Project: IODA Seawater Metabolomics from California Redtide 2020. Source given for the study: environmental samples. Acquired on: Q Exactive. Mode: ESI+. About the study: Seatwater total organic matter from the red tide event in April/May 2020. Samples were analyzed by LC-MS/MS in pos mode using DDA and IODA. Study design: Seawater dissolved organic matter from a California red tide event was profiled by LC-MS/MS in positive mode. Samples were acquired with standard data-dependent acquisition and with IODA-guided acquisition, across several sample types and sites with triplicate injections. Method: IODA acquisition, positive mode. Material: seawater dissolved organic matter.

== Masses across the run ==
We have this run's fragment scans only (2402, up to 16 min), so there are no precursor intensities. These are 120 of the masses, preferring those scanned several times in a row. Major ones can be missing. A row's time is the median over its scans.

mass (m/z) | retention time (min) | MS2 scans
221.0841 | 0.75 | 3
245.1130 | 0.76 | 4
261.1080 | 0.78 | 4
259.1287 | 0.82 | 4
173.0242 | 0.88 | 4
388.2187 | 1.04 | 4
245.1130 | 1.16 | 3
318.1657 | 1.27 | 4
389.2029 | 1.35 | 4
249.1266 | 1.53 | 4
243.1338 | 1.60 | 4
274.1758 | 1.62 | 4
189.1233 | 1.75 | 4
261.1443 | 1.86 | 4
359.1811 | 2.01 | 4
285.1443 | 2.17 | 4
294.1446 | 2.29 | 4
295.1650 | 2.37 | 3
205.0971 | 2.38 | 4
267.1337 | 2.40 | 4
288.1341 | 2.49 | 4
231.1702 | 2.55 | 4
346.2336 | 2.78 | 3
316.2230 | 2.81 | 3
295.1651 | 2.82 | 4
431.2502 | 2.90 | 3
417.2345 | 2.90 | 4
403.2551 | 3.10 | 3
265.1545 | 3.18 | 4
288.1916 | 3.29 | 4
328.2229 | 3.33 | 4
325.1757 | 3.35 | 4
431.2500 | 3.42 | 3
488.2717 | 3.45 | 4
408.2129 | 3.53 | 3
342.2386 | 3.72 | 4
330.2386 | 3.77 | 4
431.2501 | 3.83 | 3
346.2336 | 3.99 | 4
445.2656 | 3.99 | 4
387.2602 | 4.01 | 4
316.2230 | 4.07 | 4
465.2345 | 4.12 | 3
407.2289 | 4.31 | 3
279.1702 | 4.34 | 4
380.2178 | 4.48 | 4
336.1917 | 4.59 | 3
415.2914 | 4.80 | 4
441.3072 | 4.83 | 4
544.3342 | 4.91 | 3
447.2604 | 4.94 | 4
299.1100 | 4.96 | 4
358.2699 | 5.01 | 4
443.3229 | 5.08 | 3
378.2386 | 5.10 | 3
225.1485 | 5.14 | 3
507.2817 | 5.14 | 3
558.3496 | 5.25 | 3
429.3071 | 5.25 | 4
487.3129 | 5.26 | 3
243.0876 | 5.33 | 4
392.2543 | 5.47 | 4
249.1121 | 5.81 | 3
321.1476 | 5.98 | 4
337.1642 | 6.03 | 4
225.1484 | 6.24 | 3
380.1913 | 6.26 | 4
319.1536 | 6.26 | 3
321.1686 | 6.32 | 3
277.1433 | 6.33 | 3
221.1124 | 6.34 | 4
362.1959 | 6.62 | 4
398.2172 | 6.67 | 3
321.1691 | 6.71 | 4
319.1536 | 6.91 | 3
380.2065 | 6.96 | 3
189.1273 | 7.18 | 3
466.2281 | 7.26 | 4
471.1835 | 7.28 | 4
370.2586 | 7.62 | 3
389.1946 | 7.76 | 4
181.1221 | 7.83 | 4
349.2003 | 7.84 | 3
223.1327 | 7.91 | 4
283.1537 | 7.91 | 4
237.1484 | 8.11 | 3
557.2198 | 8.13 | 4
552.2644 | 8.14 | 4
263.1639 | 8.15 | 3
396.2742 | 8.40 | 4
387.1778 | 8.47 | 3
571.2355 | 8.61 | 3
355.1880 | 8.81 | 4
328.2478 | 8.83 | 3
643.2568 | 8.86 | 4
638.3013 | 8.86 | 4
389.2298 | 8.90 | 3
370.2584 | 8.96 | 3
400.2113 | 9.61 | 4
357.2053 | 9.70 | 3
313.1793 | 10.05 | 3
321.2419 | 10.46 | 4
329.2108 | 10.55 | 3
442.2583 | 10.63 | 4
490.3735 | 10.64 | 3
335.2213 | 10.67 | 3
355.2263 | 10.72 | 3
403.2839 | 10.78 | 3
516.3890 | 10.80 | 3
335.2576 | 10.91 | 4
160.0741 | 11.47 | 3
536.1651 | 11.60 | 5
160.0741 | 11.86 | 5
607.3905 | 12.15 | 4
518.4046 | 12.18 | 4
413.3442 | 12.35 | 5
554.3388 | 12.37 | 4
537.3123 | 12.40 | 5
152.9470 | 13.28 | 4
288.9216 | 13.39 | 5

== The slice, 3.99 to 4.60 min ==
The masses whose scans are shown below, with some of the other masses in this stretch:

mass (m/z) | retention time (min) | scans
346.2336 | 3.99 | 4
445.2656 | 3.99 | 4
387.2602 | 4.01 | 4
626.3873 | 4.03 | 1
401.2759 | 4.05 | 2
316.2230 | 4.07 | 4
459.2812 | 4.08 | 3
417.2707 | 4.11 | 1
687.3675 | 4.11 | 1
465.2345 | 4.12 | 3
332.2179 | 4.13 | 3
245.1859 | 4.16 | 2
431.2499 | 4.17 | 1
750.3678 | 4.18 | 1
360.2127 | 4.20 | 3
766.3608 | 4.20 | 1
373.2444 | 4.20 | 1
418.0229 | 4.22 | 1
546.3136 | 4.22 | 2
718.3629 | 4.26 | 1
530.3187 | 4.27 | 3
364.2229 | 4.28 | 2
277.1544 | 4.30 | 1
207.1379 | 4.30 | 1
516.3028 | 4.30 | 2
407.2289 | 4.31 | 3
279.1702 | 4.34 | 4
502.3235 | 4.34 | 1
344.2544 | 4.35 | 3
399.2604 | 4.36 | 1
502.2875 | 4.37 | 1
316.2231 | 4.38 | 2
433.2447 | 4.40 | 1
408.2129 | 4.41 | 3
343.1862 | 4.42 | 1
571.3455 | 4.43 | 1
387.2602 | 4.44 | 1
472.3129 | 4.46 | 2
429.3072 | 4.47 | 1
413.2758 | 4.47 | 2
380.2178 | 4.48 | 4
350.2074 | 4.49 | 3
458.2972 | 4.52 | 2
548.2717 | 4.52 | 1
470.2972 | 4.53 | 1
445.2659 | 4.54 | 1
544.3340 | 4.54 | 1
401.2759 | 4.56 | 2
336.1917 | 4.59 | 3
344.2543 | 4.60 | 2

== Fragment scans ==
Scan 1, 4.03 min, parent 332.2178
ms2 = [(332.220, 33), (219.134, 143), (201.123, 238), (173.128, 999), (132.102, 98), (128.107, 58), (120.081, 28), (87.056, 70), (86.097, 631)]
Ion C15H30N3O5+, likely [M+H]+ of C15H29N3O5; structure open. Class: Carboxylic acids and derivatives.
Chance of each structure for C15H29N3O5 [M+H]+:
- Ser-Ile-Ile, CCC(C)C(NC(=O)C(NC(=O)C(N)CO)C(C)CC)C(=O)O (16%)
- Ser-Ile-Leu, CCC(C)C(NC(=O)C(N)CO)C(=O)NC(CC(C)C)C(=O)O (10%)
- Ser-Leu-Leu, CC(C)CC(NC(=O)C(CC(C)C)NC(=O)C(N)CO)C(=O)O (4%)
- Ser-Leu-Ile, CCC(C)C(NC(=O)C(CC(C)C)NC(=O)C(N)CO)C(=O)O (4%)
- none of these (66%)
Fragment ions:
- 86.097: C5H12N+
- 87.056: C3H7N2O+
- 128.107: C7H14NO+
- 132.102: C6H14NO2+
- 173.128: C8H17N2O2+
- 201.123: C9H17N2O3+
- 219.134: C9H19N2O4+
- 332.220: precursor

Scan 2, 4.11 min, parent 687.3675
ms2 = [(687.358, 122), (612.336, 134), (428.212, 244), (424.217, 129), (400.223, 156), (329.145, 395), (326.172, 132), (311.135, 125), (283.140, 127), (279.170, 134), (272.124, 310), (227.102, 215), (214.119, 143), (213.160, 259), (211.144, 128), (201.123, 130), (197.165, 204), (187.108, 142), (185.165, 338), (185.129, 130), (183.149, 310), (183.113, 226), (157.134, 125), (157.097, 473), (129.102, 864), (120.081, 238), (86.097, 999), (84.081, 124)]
Losses from the precursor: C2H5NO2 to 612.336. By mass alone: 157.134 C8H17N2O+, 157.097 C7H13N2O2+, 129.102 C6H13N2O+, 120.081 C8H10N+, 86.097 C5H12N+. Often a marker: 120.081 (phenylalanine immonium), 86.097 (leucine or isoleucine immonium); isomers are possible.

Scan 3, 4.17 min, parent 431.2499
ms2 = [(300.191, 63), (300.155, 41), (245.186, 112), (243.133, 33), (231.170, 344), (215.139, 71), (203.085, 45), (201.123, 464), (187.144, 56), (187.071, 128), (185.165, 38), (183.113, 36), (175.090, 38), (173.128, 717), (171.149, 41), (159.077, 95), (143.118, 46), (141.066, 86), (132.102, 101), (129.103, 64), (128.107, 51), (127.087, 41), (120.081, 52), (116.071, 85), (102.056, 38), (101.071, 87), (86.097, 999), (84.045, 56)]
Ion C19H35N4O7+, likely [M+H]+ of C19H34N4O7; structure open.
Fragment ions:
- 84.045: C4H6NO+
- 86.097: C5H12N+
- 101.071: C4H9N2O+
- 116.071: C5H10NO2+
- 120.081: C8H10N+
- 127.087: C6H11N2O+
- 128.107: C7H14NO+
- 129.103: C6H13N2O+
- 132.102: C6H14NO2+
- 141.066: C6H9N2O2+
- 143.118: C7H15N2O+
- 159.077: C6H11N2O3+
- 171.149: C9H19N2O+
- 173.128: C8H17N2O2+
- 187.071: C7H11N2O4+
- 187.144: C9H19N2O2+
- 201.123: C9H17N2O3+
- 203.085: C16H11+
- 215.139: C10H19N2O3+
- 231.170: C11H23N2O3+
- 245.186: C12H25N2O3+
- 300.155: C13H22N3O5+
- 300.191: C14H26N3O4+

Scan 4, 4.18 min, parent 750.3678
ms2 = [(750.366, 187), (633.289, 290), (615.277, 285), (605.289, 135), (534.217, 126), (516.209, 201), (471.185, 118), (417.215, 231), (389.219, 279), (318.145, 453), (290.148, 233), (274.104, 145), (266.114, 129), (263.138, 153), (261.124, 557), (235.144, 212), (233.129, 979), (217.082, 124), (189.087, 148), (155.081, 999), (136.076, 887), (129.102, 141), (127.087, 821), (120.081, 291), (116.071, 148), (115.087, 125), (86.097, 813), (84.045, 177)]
By mass alone: 155.081 C7H11N2O2+, 136.076 C8H10NO+, 129.102 C6H13N2O+, 127.087 C6H11N2O+, 120.081 C8H10N+, 116.071 C5H10NO2+, 115.087 C5H11N2O+, 86.097 C5H12N+, 84.045 C4H6NO+. Often a marker: 136.076 (tyrosine immonium), 120.081 (phenylalanine immonium), 86.097 (leucine or isoleucine immonium); isomers are possible.

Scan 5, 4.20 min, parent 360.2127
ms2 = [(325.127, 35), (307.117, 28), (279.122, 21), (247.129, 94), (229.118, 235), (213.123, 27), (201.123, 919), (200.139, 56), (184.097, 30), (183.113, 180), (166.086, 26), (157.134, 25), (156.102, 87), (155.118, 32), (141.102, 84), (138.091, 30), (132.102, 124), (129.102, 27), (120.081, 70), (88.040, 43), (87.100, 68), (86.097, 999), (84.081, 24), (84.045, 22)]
Ion C16H30N3O6+, likely [M+H]+ of C16H29N3O6; structure open.
Chance of each structure for C16H29N3O6 [M+H]+:
- Ile-Asp-Ile, CCC(C)C(N)C(=O)NC(CC(=O)O)C(=O)NC(C(=O)O)C(C)CC (13%)
- Leu-Asp-Ile, CCC(C)C(NC(=O)C(CC(=O)O)NC(=O)C(N)CC(C)C)C(=O)O (8%)
- Ile-Asp-Leu, CCC(C)C(N)C(=O)NC(CC(=O)O)C(=O)NC(CC(C)C)C(=O)O (6%)
- Leu-Asp-Leu, CC(C)CC(N)C(=O)NC(CC(=O)O)C(=O)NC(CC(C)C)C(=O)O (6%)
- none of these (67%)
Fragment ions:
- 86.097: C5H12N+
- 88.040: C3H6NO2+
- 120.081: C8H10N+
- 132.102: C6H14NO2+
- 141.102: C7H13N2O+
- 156.102: C8H14NO2+
- 183.113: C9H15N2O2+
- 200.139: C9H18N3O2+
- 201.123: C9H17N2O3+
- 229.118: C10H17N2O4+
- 247.129: C10H19N2O5+

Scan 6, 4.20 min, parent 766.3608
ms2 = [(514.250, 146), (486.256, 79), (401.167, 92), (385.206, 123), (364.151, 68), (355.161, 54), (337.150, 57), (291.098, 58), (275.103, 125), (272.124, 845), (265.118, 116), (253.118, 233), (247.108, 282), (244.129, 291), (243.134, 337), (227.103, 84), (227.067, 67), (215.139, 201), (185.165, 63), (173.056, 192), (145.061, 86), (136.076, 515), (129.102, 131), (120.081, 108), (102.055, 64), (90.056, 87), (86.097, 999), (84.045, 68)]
By mass alone: 173.056 C6H9N2O4+, 145.061 C5H9N2O3+, 136.076 C8H10NO+, 129.102 C6H13N2O+, 120.081 C8H10N+, 102.055 C4H8NO2+, 90.056 C3H8NO2+, 86.097 C5H12N+, 84.045 C4H6NO+. Often a marker: 136.076 (tyrosine immonium), 86.097 (leucine or isoleucine immonium); isomers are possible.

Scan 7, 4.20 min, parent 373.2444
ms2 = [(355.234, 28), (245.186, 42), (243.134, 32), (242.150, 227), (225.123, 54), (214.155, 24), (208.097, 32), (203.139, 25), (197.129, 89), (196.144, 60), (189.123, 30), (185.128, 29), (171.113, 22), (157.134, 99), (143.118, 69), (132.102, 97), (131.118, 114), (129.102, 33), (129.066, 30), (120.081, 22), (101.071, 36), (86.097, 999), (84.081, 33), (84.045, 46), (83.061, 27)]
Tentatively Gln-Leu-Ile, CCC(C)C(NC(=O)C(CC(C)C)NC(=O)C(N)CCC(N)=O)C(=O)O or a related isomer (C17H32N4O5, [M+H]+). Class: Carboxylic acids and derivatives.
Fragment ions:
- 84.045: C4H6NO+
- 86.097: C5H12N+
- 131.118: C6H15N2O+
- 132.102: C6H14NO2+
- 143.118: C7H15N2O+
- 157.134: C8H17N2O+
- 196.144: C10H18N3O+
- 197.129: C10H17N2O2+
- 225.123: C11H17N2O3+
- 242.150: C11H20N3O3+
- 245.186: C12H25N2O3+

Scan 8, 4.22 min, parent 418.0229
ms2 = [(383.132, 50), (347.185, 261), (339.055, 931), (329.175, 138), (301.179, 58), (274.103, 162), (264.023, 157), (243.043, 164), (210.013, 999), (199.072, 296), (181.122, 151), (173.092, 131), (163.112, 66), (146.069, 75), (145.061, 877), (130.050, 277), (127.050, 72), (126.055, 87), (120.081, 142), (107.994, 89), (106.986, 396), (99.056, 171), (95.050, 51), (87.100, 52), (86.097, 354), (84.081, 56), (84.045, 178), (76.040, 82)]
By mass alone: 173.092 C7H13N2O3+, 163.112 C11H15O+, 145.061 C5H9N2O3+, 130.050 C5H8NO3+, 127.050 C5H7N2O2+, 126.055 C6H8NO2+, 120.081 C8H10N+, 99.056 C4H7N2O+, 95.050 C6H7O+, 86.097 C5H12N+, 84.081 C5H10N+, 84.045 C4H6NO+, 76.040 C2H6NO2+. Often a marker: 86.097 (leucine or isoleucine immonium), 84.045 (glutamate or glutamine fragment); isomers are possible.

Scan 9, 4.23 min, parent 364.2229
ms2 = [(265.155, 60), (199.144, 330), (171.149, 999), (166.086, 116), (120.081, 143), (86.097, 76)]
[M+H]+ of C19H29N3O4; probably Val-Val-Phe, CC(C)C(N)C(=O)NC(C(=O)NC(Cc1ccccc1)C(=O)O)C(C)C or a near isomer. Class: Polypeptides.
Fragment ions:
- 86.097: C5H12N+
- 120.081: C8H10N+
- 166.086: C9H12NO2+
- 171.149: C9H19N2O+
- 199.144: C10H19N2O2+
- 265.155: C14H21N2O3+

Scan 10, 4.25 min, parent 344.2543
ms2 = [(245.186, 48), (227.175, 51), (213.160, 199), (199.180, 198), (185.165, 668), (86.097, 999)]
Tentatively Val-Leu-Ile, CCC(C)C(NC(=O)C(CC(C)C)NC(=O)C(N)C(C)C)C(=O)O or a related isomer (C17H33N3O4, [M+H]+). Class: Polypeptides.
Fragment ions:
- 86.097: C5H12N+
- 185.165: C10H21N2O+
- 199.180: C11H23N2O+
- 213.160: C11H21N2O2+
- 227.175: C12H23N2O2+
- 245.186: C12H25N2O3+

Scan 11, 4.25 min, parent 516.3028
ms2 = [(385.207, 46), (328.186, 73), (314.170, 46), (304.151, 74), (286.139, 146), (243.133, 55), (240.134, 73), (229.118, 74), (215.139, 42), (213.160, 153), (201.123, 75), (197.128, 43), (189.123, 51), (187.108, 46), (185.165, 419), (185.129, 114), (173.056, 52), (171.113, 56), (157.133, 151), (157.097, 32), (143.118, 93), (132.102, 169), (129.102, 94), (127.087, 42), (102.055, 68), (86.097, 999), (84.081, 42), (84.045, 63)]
Ion C23H42N5O8+, likely [M+H]+ of C23H41N5O8; structure open.
Fragment ions:
- 84.045: C4H6NO+
- 84.081: C5H10N+
- 86.097: C5H12N+
- 102.055: C4H8NO2+
- 127.087: C6H11N2O+
- 129.102: C6H13N2O+
- 132.102: C6H14NO2+
- 143.118: C7H15N2O+
- 157.133: C8H17N2O+
- 171.113: C8H15N2O2+
- 173.056: C6H9N2O4+
- 185.129: C9H17N2O2+
- 185.165: C10H21N2O+
- 187.108: C8H15N2O3+
- 189.123: C8H17N2O3+
- 197.128: C10H17N2O2+
- 201.123: C9H17N2O3+
- 213.160: C11H21N2O2+
- 215.139: C10H19N2O3+
- 229.118: C10H17N2O4+
- 240.134: C11H18N3O3+
- 243.133: C11H19N2O4+
- 286.139: C12H20N3O5+
- 304.151: C12H22N3O6+
- 328.186: C15H26N3O5+

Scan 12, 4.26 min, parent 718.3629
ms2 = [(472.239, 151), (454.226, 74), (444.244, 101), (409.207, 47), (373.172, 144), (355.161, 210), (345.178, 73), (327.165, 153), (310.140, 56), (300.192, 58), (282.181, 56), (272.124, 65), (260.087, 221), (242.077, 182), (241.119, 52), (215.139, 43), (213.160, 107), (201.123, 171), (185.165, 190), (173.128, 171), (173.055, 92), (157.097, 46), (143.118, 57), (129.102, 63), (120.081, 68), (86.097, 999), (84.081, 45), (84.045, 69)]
By mass alone: 173.128 C8H17N2O2+, 173.055 C6H9N2O4+, 143.118 C7H15N2O+, 129.102 C6H13N2O+, 120.081 C8H10N+, 86.097 C5H12N+. Often a marker: 86.097 (leucine or isoleucine immonium); isomers are possible.

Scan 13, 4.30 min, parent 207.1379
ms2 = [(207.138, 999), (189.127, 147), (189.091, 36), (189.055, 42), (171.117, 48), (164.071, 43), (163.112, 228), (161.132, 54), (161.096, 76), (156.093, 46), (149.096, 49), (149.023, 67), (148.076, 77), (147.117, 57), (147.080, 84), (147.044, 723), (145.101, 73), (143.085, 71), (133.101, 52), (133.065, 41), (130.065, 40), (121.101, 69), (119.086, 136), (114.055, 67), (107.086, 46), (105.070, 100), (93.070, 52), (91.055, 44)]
The ion is C13H19O2+.
Fragment ions:
- 91.055: C7H7+
- 93.070: C7H9+
- 105.070: C8H9+
- 107.086: C8H11+
- 119.086: C9H11+
- 133.065: C9H9O+
- 143.085: C11H11+
- 147.080: C10H11O+
- 147.117: C11H15+
- 149.096: C10H13O+
- 161.096: C11H13O+
- 161.132: C12H17+
- 163.112: C11H15O+
- 171.117: C13H15+
- 189.127: C13H17O+
- 207.138: precursor

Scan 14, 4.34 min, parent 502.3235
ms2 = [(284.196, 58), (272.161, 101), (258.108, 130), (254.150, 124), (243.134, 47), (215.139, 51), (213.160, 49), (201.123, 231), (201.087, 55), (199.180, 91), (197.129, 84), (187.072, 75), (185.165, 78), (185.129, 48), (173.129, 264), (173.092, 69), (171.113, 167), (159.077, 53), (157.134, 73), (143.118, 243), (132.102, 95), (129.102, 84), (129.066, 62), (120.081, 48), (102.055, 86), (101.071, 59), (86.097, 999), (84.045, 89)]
Ion C23H44N5O7+, likely [M+H]+ of C23H43N5O7; structure open.
Fragment ions:
- 84.045: C4H6NO+
- 86.097: C5H12N+
- 101.071: C4H9N2O+
- 102.055: C4H8NO2+
- 120.081: C8H10N+
- 129.066: C5H9N2O2+
- 129.102: C6H13N2O+
- 132.102: C6H14NO2+
- 143.118: C7H15N2O+
- 157.134: C8H17N2O+
- 159.077: C6H11N2O3+
- 171.113: C8H15N2O2+
- 173.092: C7H13N2O3+
- 173.129: C8H17N2O2+
- 185.129: C9H17N2O2+
- 185.165: C10H21N2O+
- 187.072: C7H11N2O4+
- 197.129: C10H17N2O2+
- 199.180: C11H23N2O+
- 201.087: C8H13N2O4+
- 201.123: C9H17N2O3+
- 213.160: C11H21N2O2+
- 215.139: C10H19N2O3+
- 243.134: C11H19N2O4+
- 254.150: C12H20N3O3+
- 258.108: C10H16N3O5+
- 272.161: C12H22N3O4+
- 284.196: C14H26N3O3+

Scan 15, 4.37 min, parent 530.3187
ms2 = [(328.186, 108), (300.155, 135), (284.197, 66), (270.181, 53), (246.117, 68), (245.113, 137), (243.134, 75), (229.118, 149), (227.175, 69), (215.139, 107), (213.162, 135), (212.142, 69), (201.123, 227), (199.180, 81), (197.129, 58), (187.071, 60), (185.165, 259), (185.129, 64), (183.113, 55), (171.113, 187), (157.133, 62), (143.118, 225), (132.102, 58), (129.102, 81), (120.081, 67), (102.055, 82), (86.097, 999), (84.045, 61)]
Ion C24H44N5O8+, likely [M+H]+ of C24H43N5O8; structure open.
Fragment ions:
- 84.045: C4H6NO+
- 86.097: C5H12N+
- 102.055: C4H8NO2+
- 120.081: C8H10N+
- 129.102: C6H13N2O+
- 132.102: C6H14NO2+
- 143.118: C7H15N2O+
- 157.133: C8H17N2O+
- 171.113: C8H15N2O2+
- 183.113: C9H15N2O2+
- 185.129: C9H17N2O2+
- 185.165: C10H21N2O+
- 187.071: C7H11N2O4+
- 197.129: C10H17N2O2+
- 199.180: C11H23N2O+
- 201.123: C9H17N2O3+
- 215.139: C10H19N2O3+
- 227.175: C12H23N2O2+
- 229.118: C10H17N2O4+
- 243.134: C11H19N2O4+
- 245.113: C10H17N2O5+
- 270.181: C13H24N3O3+
- 284.197: C14H26N3O3+
- 300.155: C13H22N3O5+
- 328.186: C15H26N3O5+

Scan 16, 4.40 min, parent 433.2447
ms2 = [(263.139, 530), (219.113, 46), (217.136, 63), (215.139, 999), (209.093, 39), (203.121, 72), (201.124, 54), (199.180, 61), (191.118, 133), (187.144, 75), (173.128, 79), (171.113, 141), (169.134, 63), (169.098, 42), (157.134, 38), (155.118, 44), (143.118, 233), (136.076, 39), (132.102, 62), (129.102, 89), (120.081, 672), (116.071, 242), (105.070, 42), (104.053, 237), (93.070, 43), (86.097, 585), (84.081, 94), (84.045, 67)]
By mass alone: 173.128 C8H17N2O2+, 171.113 C8H15N2O2+, 169.134 C9H17N2O+, 143.118 C7H15N2O+, 132.102 C6H14NO2+, 129.102 C6H13N2O+, 120.081 C8H10N+, 116.071 C5H10NO2+, 86.097 C5H12N+, 84.081 C5H10N+, 84.045 C4H6NO+. Often a marker: 120.081 (phenylalanine immonium), 86.097 (leucine or isoleucine immonium); isomers are possible. Candidate ion formulas, none certain: C22H33N4O5+, score 0.16.

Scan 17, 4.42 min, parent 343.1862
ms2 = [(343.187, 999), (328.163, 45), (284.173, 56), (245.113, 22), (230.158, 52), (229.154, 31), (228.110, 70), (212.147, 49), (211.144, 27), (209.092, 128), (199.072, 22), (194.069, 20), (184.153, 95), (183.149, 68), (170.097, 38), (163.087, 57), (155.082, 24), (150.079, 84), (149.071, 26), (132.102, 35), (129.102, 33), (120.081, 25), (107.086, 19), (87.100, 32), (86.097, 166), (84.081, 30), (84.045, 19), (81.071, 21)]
Losses from the precursor: C5H8O4 to 211.144. By mass alone: 155.082 C7H11N2O2+, 132.102 C6H14NO2+, 129.102 C6H13N2O+, 120.081 C8H10N+, 107.086 C8H11+, 86.097 C5H12N+, 84.081 C5H10N+, 84.045 C4H6NO+, 81.071 C6H9+. Often a marker: 120.081 (phenylalanine immonium), 86.097 (leucine or isoleucine immonium), 84.081 (lysine or pipecolate immonium); isomers are possible.

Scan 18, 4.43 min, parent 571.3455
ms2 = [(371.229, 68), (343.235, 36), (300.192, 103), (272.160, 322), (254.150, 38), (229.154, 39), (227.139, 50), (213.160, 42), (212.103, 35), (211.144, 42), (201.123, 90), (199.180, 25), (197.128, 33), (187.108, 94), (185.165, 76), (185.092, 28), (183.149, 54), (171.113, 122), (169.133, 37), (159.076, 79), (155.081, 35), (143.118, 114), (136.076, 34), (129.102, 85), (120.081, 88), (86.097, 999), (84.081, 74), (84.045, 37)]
Best ion formula, uncertain: C26H47N6O8+. Another ion of the same compound would help confirm this.
Fragment ions:
- 84.081: C5H10N+
- 86.097: C5H12N+
- 120.081: C8H10N+
- 129.102: C6H13N2O+
- 143.118: C7H15N2O+
- 159.076: C6H11N2O3+
- 171.113: C8H15N2O2+
- 183.149: C10H19N2O+
- 185.165: C10H21N2O+
- 187.108: C8H15N2O3+
- 201.123: C9H17N2O3+
- 211.144: C11H19N2O2+
- 213.160: C11H21N2O2+
- 227.139: C11H19N2O3+
- 272.160: C12H22N3O4+
- 300.192: C14H26N3O4+
- 371.229: C17H31N4O5+

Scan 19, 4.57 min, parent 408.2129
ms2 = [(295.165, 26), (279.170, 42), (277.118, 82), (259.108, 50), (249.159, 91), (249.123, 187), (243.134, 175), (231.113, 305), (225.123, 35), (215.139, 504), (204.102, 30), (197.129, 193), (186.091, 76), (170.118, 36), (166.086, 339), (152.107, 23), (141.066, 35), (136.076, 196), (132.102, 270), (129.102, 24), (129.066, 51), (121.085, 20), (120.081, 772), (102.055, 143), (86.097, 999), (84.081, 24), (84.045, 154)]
Tentatively Glu-Ile-Phe, CCC(C)C(NC(=O)C(N)CCC(=O)O)C(=O)NC(Cc1ccccc1)C(=O)O or a related isomer (C20H29N3O6, [M+H]+). Class: Polypeptides.
Fragment ions:
- 84.045: C4H6NO+
- 86.097: C5H12N+
- 102.055: C4H8NO2+
- 120.081: C8H10N+
- 129.066: C5H9N2O2+
- 132.102: C6H14NO2+
- 136.076: C8H10NO+
- 166.086: C9H12NO2+
- 186.091: C12H12NO+
- 197.129: C10H17N2O2+
- 215.139: C10H19N2O3+
- 231.113: C13H15N2O2+
- 243.134: C11H19N2O4+
- 249.123: C13H17N2O3+
- 249.159: C14H21N2O2+
- 259.108: C14H15N2O3+
- 277.118: C14H17N2O4+
- 279.170: C15H23N2O3+

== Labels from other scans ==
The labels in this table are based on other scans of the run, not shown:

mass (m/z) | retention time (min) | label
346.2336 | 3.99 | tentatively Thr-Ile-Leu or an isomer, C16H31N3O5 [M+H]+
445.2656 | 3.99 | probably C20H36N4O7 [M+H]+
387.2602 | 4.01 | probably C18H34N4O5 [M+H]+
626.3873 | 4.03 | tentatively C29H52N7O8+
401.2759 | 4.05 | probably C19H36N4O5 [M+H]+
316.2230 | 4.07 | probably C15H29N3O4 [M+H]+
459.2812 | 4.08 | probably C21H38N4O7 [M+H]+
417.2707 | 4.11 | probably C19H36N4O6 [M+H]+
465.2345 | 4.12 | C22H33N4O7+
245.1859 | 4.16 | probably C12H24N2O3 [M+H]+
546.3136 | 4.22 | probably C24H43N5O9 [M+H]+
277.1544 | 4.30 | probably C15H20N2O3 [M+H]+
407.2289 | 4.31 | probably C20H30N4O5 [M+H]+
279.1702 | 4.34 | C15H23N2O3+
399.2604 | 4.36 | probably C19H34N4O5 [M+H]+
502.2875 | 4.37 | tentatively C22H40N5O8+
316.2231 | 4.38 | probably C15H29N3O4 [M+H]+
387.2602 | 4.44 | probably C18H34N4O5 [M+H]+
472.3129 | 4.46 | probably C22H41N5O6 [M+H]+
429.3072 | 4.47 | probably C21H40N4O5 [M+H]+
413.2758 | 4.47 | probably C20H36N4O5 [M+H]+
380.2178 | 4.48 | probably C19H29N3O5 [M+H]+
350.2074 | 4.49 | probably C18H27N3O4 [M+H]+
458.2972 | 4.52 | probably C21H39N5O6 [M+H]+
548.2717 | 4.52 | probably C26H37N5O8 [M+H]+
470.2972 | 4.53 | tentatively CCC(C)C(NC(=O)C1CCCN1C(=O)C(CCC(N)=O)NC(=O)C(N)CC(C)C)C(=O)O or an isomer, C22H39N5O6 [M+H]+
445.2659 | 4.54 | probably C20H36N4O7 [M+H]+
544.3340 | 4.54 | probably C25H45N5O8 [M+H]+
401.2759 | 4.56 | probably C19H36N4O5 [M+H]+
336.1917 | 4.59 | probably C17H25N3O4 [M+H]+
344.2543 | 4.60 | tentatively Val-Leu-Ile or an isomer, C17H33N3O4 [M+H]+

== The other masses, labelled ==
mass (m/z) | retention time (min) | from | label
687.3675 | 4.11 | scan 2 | unassigned
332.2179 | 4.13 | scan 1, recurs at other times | probably C15H29N3O5 [M+H]+ (perhaps background, or a peak's tail)
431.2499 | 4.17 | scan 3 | probably C19H34N4O7 [M+H]+
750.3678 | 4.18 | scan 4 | unassigned
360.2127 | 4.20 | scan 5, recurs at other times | probably C16H29N3O6 [M+H]+ (perhaps background, or a peak's tail)
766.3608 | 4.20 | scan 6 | unassigned
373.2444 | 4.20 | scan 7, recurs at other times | tentatively Gln-Leu-Ile or an isomer, C17H32N4O5 [M+H]+ (perhaps background, or a peak's tail)
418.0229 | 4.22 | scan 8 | unassigned
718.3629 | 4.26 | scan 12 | unassigned
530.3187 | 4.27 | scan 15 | probably C24H43N5O8 [M+H]+
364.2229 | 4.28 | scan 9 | likely Val-Val-Phe or an isomer, C19H29N3O4 [M+H]+
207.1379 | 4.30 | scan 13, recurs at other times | C13H19O2+ (perhaps background, or a peak's tail)
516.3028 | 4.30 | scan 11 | probably C23H41N5O8 [M+H]+
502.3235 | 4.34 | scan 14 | probably C23H43N5O7 [M+H]+
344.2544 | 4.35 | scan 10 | tentatively Val-Leu-Ile or an isomer, C17H33N3O4 [M+H]+
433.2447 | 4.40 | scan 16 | unassigned
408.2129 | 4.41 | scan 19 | tentatively Glu-Ile-Phe or an isomer, C20H29N3O6 [M+H]+
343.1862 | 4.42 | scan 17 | unassigned
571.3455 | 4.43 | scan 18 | tentatively C26H47N6O8+